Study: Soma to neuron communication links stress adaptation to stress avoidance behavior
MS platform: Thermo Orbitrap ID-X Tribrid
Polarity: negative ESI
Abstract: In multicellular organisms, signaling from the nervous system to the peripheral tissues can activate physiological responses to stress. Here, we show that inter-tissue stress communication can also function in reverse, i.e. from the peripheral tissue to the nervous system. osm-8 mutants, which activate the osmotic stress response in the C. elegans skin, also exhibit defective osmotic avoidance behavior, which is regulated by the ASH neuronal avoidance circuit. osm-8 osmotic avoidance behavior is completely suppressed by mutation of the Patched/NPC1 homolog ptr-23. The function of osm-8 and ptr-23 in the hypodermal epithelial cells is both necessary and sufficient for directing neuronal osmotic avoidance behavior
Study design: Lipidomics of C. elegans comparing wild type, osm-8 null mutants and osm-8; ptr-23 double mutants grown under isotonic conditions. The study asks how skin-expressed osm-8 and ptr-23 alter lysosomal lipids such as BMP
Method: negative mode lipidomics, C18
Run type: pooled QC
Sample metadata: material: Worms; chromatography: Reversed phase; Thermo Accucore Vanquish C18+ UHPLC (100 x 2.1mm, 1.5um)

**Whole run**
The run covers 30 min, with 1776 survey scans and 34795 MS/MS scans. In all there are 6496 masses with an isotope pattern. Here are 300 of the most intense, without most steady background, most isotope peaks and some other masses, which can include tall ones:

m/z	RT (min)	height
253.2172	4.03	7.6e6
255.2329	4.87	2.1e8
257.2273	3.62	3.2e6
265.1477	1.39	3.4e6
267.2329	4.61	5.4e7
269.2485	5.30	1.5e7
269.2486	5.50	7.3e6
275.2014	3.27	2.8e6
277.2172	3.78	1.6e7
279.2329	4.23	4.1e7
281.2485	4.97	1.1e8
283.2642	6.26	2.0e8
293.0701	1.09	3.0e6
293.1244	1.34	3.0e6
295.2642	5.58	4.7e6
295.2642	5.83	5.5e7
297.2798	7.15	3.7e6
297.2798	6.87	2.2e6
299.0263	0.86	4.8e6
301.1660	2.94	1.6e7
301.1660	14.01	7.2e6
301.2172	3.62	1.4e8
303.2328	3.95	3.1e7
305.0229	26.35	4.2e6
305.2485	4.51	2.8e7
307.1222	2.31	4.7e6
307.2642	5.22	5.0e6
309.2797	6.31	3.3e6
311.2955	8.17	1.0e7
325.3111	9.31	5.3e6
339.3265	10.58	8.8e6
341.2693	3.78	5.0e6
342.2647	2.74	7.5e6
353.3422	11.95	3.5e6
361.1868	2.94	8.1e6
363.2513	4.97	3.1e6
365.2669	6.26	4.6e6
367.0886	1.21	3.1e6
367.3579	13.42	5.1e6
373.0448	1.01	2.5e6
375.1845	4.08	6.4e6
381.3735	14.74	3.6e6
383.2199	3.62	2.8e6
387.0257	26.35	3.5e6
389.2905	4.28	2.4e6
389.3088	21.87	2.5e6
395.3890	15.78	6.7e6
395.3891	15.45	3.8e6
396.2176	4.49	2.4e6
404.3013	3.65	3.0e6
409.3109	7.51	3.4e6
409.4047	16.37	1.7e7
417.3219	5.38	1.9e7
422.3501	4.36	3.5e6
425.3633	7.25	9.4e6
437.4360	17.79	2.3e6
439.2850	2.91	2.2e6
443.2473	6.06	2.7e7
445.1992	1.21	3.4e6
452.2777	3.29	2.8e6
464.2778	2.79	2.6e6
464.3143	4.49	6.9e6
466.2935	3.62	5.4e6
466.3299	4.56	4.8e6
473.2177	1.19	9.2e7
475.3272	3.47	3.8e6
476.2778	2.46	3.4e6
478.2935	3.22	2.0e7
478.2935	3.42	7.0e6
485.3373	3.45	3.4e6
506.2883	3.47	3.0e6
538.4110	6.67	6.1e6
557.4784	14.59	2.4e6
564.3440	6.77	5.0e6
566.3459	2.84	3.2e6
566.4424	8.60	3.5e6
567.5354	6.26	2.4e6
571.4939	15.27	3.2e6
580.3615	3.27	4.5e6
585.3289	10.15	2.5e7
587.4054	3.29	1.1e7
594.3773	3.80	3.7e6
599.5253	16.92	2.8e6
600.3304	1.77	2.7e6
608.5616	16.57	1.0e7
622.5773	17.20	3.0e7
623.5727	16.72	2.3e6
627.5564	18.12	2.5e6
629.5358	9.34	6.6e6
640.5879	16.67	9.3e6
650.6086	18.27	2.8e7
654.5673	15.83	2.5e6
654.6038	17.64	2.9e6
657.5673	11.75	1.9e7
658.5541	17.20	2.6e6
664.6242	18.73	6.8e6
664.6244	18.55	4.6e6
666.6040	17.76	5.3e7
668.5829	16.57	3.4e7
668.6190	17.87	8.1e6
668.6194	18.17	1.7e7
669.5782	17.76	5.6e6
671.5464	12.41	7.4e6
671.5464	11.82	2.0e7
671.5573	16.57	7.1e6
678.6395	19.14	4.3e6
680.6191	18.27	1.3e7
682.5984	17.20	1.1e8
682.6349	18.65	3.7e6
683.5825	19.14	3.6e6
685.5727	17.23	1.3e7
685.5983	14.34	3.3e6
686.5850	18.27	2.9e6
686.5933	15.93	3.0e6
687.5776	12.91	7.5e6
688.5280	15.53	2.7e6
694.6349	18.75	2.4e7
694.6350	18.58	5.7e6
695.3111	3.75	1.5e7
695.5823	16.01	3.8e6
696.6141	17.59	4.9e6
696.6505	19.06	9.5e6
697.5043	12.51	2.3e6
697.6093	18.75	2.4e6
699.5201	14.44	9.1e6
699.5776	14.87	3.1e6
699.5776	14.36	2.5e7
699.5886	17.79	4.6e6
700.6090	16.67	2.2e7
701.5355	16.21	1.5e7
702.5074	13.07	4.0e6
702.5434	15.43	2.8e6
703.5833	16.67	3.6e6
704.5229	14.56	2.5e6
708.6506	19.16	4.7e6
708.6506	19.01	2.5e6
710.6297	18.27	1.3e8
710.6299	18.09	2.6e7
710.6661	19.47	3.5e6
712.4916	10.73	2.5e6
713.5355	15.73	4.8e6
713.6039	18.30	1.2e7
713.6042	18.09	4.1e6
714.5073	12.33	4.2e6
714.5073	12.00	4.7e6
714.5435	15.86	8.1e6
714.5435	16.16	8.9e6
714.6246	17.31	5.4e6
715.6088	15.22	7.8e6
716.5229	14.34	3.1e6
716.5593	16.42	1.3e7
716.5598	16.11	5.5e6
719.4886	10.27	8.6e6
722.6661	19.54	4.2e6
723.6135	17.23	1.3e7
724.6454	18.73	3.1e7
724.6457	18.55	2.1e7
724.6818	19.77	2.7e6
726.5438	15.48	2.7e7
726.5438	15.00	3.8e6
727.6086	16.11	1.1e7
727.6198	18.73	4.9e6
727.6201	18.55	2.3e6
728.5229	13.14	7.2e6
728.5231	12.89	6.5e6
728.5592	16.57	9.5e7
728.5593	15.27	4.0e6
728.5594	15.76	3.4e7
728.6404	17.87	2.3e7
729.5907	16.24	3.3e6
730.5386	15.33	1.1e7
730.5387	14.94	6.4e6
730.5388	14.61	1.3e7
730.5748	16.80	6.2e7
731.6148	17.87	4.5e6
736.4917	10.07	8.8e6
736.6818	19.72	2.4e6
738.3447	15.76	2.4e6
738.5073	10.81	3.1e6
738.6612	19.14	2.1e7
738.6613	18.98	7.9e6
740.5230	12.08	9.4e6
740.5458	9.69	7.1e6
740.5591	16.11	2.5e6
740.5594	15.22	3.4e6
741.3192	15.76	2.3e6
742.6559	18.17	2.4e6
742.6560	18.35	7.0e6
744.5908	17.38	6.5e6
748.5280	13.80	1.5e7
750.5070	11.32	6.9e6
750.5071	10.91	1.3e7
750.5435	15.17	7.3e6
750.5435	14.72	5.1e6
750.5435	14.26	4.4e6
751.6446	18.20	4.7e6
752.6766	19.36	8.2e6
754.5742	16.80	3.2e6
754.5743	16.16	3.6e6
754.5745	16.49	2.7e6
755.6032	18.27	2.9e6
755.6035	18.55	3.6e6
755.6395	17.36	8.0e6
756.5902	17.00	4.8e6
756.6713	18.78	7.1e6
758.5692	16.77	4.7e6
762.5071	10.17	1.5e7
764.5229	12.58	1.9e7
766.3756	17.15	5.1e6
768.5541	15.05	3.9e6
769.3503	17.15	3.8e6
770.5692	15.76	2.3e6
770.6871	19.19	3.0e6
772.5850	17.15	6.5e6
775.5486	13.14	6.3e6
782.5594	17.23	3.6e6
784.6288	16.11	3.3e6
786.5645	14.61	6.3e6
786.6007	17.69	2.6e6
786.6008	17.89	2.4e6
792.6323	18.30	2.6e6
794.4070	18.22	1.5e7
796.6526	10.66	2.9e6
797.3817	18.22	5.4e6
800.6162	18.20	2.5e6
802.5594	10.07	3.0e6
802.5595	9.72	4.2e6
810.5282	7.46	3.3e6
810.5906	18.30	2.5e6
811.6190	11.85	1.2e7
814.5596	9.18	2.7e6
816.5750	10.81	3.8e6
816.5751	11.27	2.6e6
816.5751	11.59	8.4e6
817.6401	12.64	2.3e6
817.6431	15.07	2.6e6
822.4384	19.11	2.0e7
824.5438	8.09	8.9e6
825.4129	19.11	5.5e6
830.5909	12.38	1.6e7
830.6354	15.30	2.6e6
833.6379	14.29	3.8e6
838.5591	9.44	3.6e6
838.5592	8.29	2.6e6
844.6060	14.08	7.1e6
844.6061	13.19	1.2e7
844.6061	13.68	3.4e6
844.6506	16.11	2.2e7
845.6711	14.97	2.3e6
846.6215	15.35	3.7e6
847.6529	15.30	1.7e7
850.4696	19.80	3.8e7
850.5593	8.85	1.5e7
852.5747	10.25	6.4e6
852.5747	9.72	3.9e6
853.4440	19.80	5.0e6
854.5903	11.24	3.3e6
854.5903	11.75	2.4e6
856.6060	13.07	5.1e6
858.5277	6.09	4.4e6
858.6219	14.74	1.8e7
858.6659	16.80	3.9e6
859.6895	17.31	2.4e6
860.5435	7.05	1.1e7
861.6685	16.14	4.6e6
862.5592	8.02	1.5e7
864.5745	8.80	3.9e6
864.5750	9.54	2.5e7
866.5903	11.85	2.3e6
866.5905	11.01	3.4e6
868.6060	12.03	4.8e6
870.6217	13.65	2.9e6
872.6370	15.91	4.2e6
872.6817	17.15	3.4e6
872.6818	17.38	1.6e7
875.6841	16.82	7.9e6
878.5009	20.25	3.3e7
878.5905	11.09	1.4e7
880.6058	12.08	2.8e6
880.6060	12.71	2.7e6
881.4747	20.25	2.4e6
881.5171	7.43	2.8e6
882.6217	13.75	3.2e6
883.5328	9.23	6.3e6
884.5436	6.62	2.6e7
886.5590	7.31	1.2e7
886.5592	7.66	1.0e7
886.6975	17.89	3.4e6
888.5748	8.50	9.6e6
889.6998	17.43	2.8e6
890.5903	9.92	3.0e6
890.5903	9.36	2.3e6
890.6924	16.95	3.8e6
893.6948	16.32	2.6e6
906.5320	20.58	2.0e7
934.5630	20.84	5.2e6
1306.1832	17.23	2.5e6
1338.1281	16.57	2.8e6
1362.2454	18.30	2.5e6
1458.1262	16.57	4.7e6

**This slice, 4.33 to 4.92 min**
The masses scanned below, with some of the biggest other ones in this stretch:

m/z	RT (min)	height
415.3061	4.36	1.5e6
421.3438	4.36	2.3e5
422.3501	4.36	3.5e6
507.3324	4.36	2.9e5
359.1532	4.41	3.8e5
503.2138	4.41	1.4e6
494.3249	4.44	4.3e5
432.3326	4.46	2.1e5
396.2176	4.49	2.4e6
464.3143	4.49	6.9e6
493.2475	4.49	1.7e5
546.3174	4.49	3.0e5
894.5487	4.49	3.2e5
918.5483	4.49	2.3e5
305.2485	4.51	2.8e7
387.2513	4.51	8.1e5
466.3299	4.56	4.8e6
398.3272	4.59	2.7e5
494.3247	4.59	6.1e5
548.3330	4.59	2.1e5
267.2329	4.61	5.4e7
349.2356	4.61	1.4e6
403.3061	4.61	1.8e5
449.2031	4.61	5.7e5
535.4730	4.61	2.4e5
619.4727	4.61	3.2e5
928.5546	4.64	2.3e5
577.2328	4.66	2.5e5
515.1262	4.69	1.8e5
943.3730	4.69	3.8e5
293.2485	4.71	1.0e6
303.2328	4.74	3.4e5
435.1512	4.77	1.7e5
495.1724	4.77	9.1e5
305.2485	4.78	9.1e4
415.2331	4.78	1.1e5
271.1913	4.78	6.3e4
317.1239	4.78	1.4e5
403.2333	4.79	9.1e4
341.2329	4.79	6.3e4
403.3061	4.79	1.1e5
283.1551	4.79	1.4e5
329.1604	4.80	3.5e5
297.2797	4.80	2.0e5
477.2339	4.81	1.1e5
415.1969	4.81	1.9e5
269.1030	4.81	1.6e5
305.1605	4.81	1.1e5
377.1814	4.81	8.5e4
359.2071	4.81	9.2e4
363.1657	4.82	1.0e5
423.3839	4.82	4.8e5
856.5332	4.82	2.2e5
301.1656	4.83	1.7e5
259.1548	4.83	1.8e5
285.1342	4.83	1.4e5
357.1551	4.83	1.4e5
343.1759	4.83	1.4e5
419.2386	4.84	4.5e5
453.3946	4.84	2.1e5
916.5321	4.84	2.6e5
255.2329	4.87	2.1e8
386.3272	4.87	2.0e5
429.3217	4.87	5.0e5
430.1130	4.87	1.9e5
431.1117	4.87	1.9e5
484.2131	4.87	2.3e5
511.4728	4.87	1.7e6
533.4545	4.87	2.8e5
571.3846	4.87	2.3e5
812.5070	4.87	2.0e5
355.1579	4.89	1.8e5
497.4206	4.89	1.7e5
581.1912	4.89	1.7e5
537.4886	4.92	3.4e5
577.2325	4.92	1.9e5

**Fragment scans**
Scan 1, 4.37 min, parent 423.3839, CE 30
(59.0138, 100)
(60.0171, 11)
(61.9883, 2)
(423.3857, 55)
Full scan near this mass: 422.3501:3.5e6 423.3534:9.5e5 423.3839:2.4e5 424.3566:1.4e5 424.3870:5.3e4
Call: A weak lead: FA 27:1;O, C27H52O3, [M-H]-. Confidence 0.65. The spectrum may be mixed.
Fragment ions: 423.3857 = C27H51O3- precursor; 59.0138 = C2H3O2-

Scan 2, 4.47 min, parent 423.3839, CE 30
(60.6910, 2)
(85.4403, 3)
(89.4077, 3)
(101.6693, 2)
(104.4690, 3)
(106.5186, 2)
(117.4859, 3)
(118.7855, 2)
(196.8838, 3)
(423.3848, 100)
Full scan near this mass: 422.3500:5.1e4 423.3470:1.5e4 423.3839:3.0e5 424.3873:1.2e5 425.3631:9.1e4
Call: Tentative composition C27H51O3-. A better scan would help confirm this.

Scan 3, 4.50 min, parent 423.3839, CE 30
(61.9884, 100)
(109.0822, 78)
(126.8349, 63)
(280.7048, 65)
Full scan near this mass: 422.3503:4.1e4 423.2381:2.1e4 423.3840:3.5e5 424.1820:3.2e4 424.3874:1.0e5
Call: Tentative composition C27H51O3-. A better scan would help confirm this. Much of the strong signal is not assigned to this ion.

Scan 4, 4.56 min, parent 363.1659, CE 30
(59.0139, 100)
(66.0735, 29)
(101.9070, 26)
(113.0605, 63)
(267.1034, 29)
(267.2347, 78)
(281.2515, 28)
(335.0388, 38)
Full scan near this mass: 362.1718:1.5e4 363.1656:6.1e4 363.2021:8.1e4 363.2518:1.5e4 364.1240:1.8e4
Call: Tentative composition C16H27O9-. A better scan would help confirm this. Much of the strong signal is not assigned to this ion. The spectrum may be mixed.

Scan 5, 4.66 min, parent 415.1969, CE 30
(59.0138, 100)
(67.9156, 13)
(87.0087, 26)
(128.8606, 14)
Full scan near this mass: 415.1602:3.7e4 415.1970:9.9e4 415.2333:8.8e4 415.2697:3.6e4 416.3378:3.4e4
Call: Ion formula C20H31O9-; adduct and structure open. Confidence 0.90.
Fragment ions: 87.0087 = C3H3O3-; 59.0138 = C2H3O2-

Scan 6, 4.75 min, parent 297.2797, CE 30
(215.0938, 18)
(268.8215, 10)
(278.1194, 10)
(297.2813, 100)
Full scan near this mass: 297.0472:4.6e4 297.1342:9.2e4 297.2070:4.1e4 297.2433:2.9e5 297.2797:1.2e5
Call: Tentative composition C19H37O2-. The spectrum may be mixed.

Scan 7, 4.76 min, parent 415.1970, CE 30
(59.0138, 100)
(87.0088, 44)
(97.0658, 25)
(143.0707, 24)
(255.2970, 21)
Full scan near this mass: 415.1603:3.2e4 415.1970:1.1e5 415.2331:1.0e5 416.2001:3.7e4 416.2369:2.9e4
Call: Tentative composition C20H31O9-. Confidence 0.85. The spectrum may be mixed.
Fragment ions: 143.0707 = C7H11O3-; 97.0658 = C6H9O-; 87.0088 = C3H3O3-; 59.0138 = C2H3O2-

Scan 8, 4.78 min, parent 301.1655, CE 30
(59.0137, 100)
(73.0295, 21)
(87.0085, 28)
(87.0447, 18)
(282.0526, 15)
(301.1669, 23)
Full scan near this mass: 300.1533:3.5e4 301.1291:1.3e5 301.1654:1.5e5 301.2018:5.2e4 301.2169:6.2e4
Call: Ion formula C15H25O6-; adduct and structure open. Confidence 0.98.
Fragment ions: 301.1669 = C15H25O6- precursor; 87.0447 = C4H7O2-; 87.0085 = C3H3O3-; 73.0295 = C3H5O2-; 59.0137 = C2H3O2-

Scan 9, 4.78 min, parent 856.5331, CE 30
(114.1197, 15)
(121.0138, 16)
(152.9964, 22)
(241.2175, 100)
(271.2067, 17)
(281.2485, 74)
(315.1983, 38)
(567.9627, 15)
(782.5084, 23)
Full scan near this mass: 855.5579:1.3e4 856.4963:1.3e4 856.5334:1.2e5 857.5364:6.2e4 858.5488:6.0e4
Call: Ion C45H79NO12P-, likely [M+HCOO]- of C44H78NO10P; structure open. Confidence 0.72.
Fragment ions: 782.5084 = C43H75O10P-•; 315.1983 = C23H25N-•; 281.2485 = C18H33O2-; 271.2067 = C19H27O-; 241.2175 = C15H29O2-; 152.9964 = C3H6O5P-; 121.0138 = C3H5O5-

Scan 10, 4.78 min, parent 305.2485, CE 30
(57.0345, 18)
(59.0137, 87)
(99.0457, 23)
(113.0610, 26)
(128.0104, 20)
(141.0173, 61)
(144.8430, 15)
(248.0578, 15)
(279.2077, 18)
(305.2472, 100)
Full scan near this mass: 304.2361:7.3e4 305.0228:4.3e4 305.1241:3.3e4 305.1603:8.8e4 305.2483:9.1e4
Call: Ion C20H33O2-, likely [M-H]- of C20H34O2; structure open. Confidence 0.82. The spectrum may be mixed.
Fragment ions: 305.2472 = C20H33O2- precursor; 113.0610 = C6H9O2-; 99.0457 = C5H7O2-; 59.0137 = C2H3O2-; 57.0345 = C3H5O-

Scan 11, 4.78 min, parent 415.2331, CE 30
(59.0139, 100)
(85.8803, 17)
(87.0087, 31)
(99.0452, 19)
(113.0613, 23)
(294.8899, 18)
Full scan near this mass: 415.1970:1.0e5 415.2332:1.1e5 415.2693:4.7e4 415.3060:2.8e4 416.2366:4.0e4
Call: Ion formula C21H35O8-; adduct and structure open. Confidence 0.98.
Fragment ions: 113.0613 = C6H9O2-; 99.0452 = C5H7O2-; 87.0087 = C3H3O3-; 59.0139 = C2H3O2-

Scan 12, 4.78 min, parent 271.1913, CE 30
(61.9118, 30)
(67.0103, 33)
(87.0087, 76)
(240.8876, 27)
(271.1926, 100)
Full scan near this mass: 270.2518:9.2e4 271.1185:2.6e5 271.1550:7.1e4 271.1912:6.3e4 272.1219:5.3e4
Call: Tentative composition C15H27O4-. The spectrum may be mixed.

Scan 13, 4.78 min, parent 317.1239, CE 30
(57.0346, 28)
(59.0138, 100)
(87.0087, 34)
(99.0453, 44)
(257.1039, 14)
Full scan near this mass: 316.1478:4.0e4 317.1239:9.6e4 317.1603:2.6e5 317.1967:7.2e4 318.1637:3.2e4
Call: Ion formula C14H21O8-; adduct and structure open. Confidence 0.95.
Fragment ions: 257.1039 = C12H17O6- (C2H4O2 lost); 99.0453 = C5H7O2-; 87.0087 = C3H3O3-; 59.0138 = C2H3O2-; 57.0346 = C3H5O-

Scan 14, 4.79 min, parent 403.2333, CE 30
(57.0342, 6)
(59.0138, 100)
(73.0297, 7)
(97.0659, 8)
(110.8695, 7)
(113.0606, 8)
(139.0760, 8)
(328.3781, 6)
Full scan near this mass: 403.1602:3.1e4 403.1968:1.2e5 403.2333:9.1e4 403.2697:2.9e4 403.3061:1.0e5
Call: Ion formula C20H35O8-; adduct and structure open. Confidence 0.95.
Fragment ions: 139.0760 = C8H11O2-; 113.0606 = C6H9O2-; 97.0659 = C6H9O-; 73.0297 = C3H5O2-; 59.0138 = C2H3O2-; 57.0342 = C3H5O-

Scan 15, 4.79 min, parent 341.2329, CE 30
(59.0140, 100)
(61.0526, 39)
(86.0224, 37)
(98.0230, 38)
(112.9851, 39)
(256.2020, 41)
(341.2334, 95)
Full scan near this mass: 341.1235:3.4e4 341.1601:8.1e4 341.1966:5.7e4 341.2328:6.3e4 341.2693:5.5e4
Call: Tentative composition C19H33O5-. The spectrum may be mixed.

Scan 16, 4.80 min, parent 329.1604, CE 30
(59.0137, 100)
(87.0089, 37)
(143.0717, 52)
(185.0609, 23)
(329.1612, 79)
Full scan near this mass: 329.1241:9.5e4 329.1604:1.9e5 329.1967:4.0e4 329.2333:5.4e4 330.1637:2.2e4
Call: Tentative composition C16H25O7-. A better scan would help confirm this. Confidence 0.89. The spectrum may be mixed.
Fragment ions: 329.1612 = C16H25O7- precursor; 143.0717 = C7H11O3-; 87.0089 = C3H3O3-; 59.0137 = C2H3O2-

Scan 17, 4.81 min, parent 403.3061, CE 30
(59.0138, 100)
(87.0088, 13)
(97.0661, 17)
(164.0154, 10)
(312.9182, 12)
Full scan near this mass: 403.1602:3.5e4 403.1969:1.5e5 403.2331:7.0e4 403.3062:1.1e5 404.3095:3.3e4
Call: Tentative composition C22H43O6-. A better scan would help confirm this. Confidence 0.84. The spectrum may be mixed.
Fragment ions: 97.0661 = C6H9O-; 87.0088 = C3H3O3-; 59.0138 = C2H3O2-

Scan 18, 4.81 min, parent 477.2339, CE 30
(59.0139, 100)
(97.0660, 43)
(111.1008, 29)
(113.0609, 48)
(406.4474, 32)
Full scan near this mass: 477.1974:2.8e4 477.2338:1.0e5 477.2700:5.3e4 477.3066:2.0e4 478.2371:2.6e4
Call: Tentative composition C22H37O11-. Confidence 0.85.
Fragment ions: 113.0609 = C6H9O2-; 97.0660 = C6H9O-; 59.0139 = C2H3O2-

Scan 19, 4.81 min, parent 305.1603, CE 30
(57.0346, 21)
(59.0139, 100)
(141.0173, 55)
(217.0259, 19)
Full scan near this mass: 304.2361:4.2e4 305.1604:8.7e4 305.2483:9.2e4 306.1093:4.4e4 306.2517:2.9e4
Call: Ion formula C14H25O7-; adduct and structure open. A better scan would help confirm this. Confidence 0.95. The spectrum may be mixed.
Fragment ions: 59.0139 = C2H3O2-; 57.0346 = C3H5O-

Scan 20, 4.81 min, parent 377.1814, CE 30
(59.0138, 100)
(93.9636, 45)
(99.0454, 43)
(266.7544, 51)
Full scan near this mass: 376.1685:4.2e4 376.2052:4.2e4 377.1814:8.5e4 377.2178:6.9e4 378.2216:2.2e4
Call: Ion formula C17H29O9-; adduct and structure open. Confidence 0.93.
Fragment ions: 99.0454 = C5H7O2-; 59.0138 = C2H3O2-

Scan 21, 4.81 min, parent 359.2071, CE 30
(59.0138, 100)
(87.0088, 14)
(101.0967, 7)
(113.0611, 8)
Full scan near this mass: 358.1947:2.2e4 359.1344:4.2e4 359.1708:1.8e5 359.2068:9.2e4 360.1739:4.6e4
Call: Ion formula C18H31O7-; adduct and structure open. Confidence 0.98.
Fragment ions: 113.0611 = C6H9O2-; 101.0967 = C6H13O-; 87.0088 = C3H3O3-; 59.0138 = C2H3O2-

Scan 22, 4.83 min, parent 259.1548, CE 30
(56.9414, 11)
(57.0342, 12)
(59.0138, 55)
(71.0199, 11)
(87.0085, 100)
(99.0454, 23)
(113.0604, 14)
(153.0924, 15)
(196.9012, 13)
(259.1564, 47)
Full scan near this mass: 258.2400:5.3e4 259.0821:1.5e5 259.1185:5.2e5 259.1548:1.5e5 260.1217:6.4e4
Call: Ion formula C13H23O5-; adduct and structure open. Confidence 0.99.
Fragment ions: 259.1564 = C13H23O5- precursor; 153.0924 = C9H13O2-; 113.0604 = C6H9O2-; 99.0454 = C5H7O2-; 87.0085 = C3H3O3-; 59.0138 = C2H3O2-; 57.0342 = C3H5O-

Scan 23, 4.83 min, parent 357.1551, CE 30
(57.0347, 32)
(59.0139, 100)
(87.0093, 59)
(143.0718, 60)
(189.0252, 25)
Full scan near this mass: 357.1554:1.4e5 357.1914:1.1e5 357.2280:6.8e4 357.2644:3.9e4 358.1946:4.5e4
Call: Tentative composition C17H25O8-. Confidence 0.81. The spectrum may be mixed.
Fragment ions: 143.0718 = C7H11O3-; 87.0093 = C3H3O3-; 59.0139 = C2H3O2-; 57.0347 = C3H5O-

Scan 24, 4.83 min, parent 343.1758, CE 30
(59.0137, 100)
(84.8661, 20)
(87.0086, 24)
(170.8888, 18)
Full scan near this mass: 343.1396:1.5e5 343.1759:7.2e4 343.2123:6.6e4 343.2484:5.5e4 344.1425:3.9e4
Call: Ion formula C17H27O7-; adduct and structure open. Confidence 0.95.
Fragment ions: 87.0086 = C3H3O3-; 59.0137 = C2H3O2-

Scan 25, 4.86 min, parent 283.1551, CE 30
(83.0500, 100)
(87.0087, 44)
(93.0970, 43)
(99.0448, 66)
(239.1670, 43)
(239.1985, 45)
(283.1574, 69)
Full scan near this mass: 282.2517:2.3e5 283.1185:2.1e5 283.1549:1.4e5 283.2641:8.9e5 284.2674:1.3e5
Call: Tentative composition C15H23O5-. A better scan would help confirm this. Confidence 0.89. The spectrum may be mixed.
Fragment ions: 283.1574 = C15H23O5- precursor; 99.0448 = C5H7O2-; 87.0087 = C3H3O3-; 83.0500 = C5H7O-

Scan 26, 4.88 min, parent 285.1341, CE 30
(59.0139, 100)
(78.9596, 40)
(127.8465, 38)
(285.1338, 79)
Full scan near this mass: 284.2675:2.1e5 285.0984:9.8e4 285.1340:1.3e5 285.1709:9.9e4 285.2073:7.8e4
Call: Tentative composition C14H21O6-. Confidence 0.85. The spectrum may be mixed.
Fragment ions: 285.1338 = C14H21O6- precursor; 59.0139 = C2H3O2-

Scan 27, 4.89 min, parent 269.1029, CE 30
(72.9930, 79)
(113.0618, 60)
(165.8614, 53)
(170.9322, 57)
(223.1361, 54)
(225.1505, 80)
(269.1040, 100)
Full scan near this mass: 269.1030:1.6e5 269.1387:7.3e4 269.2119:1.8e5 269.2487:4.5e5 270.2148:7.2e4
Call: Tentative composition C13H17O6-. A better scan would help confirm this. The spectrum may be mixed.

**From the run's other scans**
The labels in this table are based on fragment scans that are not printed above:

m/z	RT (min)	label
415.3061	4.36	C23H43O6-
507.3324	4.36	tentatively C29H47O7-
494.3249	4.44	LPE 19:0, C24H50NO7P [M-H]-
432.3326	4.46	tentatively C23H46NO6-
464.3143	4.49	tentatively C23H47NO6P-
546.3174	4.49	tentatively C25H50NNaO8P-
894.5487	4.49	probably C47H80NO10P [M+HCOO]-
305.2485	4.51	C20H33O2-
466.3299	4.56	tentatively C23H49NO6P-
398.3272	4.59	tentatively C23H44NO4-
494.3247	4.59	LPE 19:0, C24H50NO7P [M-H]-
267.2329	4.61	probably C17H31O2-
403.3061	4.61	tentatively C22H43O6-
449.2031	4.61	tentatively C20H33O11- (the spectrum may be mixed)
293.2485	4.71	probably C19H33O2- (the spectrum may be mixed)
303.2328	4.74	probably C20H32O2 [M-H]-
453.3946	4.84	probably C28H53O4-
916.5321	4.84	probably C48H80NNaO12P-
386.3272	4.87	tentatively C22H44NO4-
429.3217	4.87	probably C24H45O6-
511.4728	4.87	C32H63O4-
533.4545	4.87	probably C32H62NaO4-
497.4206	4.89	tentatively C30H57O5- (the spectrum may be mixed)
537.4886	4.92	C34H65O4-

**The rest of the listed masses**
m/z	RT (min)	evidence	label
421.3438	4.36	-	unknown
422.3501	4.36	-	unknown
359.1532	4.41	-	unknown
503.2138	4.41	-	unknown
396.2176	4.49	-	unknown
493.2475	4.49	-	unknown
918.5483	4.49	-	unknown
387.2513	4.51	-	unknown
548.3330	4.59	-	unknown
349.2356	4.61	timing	probably [M-H+CH3COONa]- of the molecule that gives 267.2329 (C17H32O2)
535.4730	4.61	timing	probably [2M-H]- of the molecule that gives 267.2329 (C17H32O2)
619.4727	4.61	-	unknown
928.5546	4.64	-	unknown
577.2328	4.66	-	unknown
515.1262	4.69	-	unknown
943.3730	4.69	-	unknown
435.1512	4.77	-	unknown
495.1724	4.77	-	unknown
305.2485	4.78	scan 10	probably C20H34O2 [M-H]- (the spectrum may be mixed)
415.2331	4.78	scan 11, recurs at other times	C21H35O8- (perhaps background, or a peak's tail)
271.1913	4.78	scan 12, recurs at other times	tentatively C15H27O4- (the spectrum may be mixed) (perhaps background, or a peak's tail)
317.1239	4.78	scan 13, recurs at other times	C14H21O8- (perhaps background, or a peak's tail)
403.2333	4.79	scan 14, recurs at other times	C20H35O8- (perhaps background, or a peak's tail)
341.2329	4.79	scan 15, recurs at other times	tentatively C19H33O5- (the spectrum may be mixed) (perhaps background, or a peak's tail)
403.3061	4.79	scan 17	tentatively C22H43O6- (the spectrum may be mixed)
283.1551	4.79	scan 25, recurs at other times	tentatively C15H23O5- (the spectrum may be mixed) (perhaps background, or a peak's tail)
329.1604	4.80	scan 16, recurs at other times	tentatively C16H25O7- (the spectrum may be mixed) (perhaps background, or a peak's tail)
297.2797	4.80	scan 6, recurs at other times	tentatively C19H37O2- (the spectrum may be mixed) (perhaps background, or a peak's tail)
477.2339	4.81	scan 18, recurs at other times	tentatively C22H37O11- (perhaps background, or a peak's tail)
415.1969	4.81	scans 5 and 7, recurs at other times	C20H31O9- (perhaps background, or a peak's tail)
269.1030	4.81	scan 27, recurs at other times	tentatively C13H17O6- (the spectrum may be mixed) (perhaps background, or a peak's tail)
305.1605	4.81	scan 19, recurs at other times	probably C14H25O7- (the spectrum may be mixed) (perhaps background, or a peak's tail)
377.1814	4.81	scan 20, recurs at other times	C17H29O9- (perhaps background, or a peak's tail)
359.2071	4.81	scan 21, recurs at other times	C18H31O7- (perhaps background, or a peak's tail)
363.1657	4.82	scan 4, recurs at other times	tentatively C16H27O9- (the spectrum may be mixed) (perhaps background, or a peak's tail)
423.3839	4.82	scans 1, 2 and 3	tentatively FA 27:1;O, C27H52O3 [M-H]- (the spectrum may be mixed)
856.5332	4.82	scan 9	probably C44H78NO10P [M+HCOO]-
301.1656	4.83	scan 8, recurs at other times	C15H25O6- (perhaps background, or a peak's tail)
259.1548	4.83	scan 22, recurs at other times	C13H23O5- (perhaps background, or a peak's tail)
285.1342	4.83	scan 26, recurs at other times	tentatively C14H21O6- (the spectrum may be mixed) (perhaps background, or a peak's tail)
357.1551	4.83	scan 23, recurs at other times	tentatively C17H25O8- (the spectrum may be mixed) (perhaps background, or a peak's tail)
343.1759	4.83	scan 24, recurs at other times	C17H27O7- (perhaps background, or a peak's tail)
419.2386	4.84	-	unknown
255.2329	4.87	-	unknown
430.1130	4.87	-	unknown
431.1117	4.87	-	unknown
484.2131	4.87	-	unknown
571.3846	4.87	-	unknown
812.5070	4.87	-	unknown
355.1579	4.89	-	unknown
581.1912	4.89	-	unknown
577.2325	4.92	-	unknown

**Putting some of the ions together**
- At 4.61 min, 3 masses probably come from one molecule, C17H32O2: 267.2329 [M-H]-, 349.2356 [M-H+CH3COONa]- and 535.4730 [2M-H]-.